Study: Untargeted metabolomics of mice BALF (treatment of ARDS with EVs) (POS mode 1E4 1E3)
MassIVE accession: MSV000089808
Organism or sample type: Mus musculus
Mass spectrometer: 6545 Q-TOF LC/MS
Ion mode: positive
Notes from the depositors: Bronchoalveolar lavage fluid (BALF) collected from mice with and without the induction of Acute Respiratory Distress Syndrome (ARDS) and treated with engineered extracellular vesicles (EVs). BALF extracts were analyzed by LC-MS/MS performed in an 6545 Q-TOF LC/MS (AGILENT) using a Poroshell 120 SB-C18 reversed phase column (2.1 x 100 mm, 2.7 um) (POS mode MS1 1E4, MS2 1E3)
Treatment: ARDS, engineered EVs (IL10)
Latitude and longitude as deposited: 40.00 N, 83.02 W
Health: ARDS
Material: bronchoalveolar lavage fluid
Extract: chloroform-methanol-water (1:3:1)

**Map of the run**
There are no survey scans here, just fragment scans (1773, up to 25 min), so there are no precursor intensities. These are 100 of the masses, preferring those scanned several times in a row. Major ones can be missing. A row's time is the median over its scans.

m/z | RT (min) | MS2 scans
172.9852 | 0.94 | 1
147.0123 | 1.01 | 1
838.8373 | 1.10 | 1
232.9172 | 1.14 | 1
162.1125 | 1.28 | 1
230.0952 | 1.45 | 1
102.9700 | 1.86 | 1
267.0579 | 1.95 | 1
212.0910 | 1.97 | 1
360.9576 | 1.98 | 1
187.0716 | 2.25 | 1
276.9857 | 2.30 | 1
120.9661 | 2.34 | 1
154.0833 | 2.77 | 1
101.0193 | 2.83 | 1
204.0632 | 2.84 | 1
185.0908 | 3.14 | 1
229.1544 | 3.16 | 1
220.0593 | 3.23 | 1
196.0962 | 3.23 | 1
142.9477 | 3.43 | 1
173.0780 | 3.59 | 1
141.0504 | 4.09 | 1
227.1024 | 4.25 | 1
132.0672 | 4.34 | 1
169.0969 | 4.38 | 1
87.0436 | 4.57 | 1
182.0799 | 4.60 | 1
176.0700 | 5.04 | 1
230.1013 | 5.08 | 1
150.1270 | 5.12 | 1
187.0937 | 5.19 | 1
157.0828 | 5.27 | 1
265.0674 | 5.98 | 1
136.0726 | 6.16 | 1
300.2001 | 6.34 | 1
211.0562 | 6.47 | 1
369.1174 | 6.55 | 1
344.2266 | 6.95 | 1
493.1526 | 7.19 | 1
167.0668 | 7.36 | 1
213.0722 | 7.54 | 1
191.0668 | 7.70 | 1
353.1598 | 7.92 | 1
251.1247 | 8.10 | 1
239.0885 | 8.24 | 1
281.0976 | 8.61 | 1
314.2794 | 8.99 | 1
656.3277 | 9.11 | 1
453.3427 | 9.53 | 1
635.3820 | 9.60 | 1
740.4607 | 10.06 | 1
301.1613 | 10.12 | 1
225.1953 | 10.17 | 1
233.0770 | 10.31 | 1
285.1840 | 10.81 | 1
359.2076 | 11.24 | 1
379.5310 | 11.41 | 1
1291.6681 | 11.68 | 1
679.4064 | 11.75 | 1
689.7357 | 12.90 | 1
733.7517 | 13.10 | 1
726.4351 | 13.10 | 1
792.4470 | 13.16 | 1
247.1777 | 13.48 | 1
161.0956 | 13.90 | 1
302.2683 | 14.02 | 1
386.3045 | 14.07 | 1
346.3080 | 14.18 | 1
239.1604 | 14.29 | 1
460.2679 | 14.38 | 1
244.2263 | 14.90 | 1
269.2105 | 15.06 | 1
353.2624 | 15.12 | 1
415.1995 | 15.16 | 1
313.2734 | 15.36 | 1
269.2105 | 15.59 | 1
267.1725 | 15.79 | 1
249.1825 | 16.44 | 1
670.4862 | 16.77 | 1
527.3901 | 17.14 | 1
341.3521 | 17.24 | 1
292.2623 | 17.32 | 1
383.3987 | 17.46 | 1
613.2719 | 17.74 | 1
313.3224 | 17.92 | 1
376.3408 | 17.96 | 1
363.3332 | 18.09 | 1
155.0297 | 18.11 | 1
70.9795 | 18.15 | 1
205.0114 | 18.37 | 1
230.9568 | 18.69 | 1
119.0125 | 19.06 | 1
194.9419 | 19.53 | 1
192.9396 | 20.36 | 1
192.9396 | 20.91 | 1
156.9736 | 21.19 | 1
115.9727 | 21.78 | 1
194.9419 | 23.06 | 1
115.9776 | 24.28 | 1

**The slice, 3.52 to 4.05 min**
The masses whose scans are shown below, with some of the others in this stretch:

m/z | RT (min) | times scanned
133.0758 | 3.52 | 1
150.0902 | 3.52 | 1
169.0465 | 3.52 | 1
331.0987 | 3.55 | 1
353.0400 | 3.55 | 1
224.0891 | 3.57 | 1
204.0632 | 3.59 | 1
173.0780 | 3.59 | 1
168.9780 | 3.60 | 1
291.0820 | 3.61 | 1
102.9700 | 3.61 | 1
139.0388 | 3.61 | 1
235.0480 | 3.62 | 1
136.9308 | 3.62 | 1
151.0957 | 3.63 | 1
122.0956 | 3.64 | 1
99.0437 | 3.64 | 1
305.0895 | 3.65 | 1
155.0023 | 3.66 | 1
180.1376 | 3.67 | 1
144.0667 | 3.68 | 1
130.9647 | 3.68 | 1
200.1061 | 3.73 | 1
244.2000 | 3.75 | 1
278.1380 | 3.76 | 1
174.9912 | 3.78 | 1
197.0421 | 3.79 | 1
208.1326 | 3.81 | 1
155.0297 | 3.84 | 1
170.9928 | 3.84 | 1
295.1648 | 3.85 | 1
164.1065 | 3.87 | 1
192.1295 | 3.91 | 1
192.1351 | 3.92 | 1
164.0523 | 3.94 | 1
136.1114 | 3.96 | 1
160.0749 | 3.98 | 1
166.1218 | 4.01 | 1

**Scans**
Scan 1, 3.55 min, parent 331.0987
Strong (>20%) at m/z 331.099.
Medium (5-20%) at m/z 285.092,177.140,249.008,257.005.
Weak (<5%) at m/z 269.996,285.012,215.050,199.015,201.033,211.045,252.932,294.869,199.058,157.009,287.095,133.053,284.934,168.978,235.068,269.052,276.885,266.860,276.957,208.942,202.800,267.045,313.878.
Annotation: Losses from the precursor: CH2O2 to 285.092, C5H8O4 to 199.058. No confident formula. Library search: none.

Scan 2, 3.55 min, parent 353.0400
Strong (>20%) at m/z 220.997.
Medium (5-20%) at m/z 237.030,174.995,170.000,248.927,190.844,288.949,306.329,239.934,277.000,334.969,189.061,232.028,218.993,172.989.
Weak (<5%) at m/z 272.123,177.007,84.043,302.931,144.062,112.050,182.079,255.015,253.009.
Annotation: Losses from the precursor: C5H8O4 to 220.997. Formula candidates: C9H15N4O7P2+, score 0.10. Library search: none.

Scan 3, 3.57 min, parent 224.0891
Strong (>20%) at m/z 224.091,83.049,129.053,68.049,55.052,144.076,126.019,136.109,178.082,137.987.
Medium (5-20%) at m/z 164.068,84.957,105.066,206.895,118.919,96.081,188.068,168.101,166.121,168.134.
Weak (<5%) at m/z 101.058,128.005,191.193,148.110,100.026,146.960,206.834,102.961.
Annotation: Losses from the precursor: 2 H2O to 188.068, C2H4O2 to 164.068. No confident formula. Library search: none.

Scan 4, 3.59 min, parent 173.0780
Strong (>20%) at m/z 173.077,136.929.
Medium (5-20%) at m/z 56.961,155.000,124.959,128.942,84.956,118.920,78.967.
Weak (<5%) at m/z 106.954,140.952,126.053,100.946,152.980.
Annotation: Likely inorganic or metal-containing ion. A better scan would help confirm this.

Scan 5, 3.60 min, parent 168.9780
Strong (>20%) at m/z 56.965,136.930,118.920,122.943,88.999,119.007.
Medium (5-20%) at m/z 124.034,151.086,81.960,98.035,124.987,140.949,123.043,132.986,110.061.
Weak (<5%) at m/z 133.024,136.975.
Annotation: Likely inorganic or metal-containing ion.

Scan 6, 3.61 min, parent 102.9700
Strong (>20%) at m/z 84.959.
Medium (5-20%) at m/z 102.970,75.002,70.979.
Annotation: Likely inorganic or metal-containing ion.

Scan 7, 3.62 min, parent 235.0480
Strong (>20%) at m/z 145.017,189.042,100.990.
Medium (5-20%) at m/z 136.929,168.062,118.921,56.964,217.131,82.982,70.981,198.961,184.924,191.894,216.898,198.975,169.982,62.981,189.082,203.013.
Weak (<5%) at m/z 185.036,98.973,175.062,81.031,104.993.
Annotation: Likely calcium adduct ion: CaC7H15O6+.

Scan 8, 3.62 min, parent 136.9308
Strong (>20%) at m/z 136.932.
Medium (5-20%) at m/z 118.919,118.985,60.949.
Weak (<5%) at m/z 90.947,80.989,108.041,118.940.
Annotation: Likely inorganic or metal-containing ion. A better scan would help confirm this.

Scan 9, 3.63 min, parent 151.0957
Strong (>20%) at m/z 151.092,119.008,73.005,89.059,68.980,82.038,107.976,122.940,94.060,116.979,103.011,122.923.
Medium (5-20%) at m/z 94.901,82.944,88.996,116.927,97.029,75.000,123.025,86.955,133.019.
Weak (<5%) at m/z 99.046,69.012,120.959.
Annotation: No confident formula. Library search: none.

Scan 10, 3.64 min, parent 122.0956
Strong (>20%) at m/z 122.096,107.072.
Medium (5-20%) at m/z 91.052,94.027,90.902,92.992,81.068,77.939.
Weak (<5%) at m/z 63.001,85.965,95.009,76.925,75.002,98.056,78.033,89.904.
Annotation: C8H12N+; most likely C8H11N as [M+H]+. No structure assigned.

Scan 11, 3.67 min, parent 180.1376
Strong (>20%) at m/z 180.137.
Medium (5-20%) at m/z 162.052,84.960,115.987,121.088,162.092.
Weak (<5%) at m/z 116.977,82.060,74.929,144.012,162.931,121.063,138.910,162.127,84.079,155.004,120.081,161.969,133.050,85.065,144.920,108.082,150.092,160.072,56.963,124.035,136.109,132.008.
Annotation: Best ion formula, uncertain: C11H18NO+.

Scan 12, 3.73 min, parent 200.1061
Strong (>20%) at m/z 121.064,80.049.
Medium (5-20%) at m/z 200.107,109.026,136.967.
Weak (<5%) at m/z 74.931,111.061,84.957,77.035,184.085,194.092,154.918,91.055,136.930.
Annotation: Ion formula C13H14NO+; adduct and structure open.
Possible structures (probability):
4-(2-pyridin-1-ium-1-ylethyl)phenolate, [O-]c1ccc(CC[n+]2ccccc2)cc1 as [M]+, p=0.49
2-(2-pyridin-1-ium-1-ylethyl)phenol, Oc1ccccc1CC[n+]1ccccc1 as [M]+, p=0.07
none of these, p=0.44
Peak assignments:
m/z 80.049 C5H6N+
m/z 121.064 C8H9O+
m/z 200.107 precursor

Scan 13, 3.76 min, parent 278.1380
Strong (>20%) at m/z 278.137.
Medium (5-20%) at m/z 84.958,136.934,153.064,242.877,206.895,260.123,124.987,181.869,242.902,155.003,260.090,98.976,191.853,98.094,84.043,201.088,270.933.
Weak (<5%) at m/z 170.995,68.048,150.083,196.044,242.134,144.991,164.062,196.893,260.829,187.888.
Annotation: Best ion formula, uncertain: C15H20NO4+.

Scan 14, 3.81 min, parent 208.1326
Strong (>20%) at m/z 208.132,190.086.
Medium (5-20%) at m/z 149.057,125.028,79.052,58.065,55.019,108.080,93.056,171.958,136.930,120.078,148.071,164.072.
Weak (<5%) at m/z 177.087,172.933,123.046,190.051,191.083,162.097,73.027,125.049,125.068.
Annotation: Ion formula C12H18NO2+; adduct and structure open.

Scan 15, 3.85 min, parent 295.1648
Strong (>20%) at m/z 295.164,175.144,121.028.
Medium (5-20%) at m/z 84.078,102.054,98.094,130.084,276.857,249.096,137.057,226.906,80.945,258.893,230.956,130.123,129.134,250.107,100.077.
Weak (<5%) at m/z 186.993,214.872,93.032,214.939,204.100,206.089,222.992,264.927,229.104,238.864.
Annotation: C15H23N2O4+; most likely C15H22N2O4 as [M+H]+. No structure assigned.
Peak assignments:
m/z 102.054 C4H8NO2+
m/z 121.028 C7H5O2+
m/z 130.123 C7H16NO+
m/z 175.144 C8H19N2O2+
m/z 204.100 C12H14NO2+
m/z 250.107 C13H16NO4+
m/z 295.164 precursor

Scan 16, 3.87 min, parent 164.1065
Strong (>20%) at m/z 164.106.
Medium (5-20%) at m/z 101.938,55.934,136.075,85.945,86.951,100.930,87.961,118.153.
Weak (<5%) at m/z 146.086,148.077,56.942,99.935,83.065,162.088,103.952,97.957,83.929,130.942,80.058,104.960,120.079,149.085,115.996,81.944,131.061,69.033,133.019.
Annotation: Best ion formula, uncertain: C10H14NO+.

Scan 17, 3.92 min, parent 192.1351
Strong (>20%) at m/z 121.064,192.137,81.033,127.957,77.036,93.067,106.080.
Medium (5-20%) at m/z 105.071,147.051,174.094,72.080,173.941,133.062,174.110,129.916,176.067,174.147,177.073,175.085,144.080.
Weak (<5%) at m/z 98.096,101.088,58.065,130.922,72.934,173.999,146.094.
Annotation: Losses from the precursor: C3H9N to 133.062. No confident formula. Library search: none.

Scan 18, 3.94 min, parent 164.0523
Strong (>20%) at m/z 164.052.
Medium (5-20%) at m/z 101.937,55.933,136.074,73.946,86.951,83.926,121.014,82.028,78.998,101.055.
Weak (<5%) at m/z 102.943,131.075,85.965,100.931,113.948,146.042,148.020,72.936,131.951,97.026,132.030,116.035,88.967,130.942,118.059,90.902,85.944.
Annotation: Losses from the precursor: H2O to 146.042. No confident formula. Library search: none.

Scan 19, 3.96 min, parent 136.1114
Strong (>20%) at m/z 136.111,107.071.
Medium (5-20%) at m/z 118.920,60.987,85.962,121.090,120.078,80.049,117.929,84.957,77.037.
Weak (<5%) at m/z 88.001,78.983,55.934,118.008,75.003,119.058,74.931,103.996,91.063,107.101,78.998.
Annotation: Best ion formula, uncertain: C9H14N+.

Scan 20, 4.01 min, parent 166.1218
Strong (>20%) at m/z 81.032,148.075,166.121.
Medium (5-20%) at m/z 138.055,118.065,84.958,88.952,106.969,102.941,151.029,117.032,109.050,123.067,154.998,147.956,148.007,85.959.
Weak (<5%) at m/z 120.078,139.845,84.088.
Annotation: Best ion formula, uncertain: C10H16NO+.

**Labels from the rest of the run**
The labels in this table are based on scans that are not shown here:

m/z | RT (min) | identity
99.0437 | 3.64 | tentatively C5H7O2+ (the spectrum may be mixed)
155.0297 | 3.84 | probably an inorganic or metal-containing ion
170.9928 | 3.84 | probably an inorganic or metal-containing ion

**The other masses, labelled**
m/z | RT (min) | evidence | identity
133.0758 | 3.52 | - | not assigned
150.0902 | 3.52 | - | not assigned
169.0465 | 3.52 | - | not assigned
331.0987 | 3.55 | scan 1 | not assigned
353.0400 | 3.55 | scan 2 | not assigned
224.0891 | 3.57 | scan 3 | not assigned
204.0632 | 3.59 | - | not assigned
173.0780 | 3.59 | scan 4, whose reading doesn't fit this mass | not assigned
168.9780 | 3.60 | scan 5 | probably an inorganic or metal-containing ion
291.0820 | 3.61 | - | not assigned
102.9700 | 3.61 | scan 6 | probably an inorganic or metal-containing ion
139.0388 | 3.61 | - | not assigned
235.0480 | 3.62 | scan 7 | probably a calcium adduct ion
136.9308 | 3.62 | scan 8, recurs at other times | probably an inorganic or metal-containing ion (perhaps background, or a peak's tail)
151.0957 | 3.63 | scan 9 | not assigned
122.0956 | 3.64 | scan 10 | probably C8H11N [M+H]+
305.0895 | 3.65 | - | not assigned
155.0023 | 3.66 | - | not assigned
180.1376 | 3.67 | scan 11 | tentatively C11H18NO+
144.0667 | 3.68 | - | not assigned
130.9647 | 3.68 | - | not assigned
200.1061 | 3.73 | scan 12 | C13H14NO+
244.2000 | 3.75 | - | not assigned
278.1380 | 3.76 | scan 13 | tentatively C15H20NO4+
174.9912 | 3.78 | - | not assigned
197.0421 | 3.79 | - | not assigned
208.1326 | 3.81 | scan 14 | probably C12H18NO2+
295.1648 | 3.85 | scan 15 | probably C15H22N2O4 [M+H]+
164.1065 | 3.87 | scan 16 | tentatively C10H14NO+
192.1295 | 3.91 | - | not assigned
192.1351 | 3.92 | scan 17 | not assigned
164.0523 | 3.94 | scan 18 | not assigned
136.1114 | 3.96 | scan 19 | tentatively C9H14N+
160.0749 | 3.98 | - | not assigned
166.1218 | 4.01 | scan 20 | tentatively C10H16NO+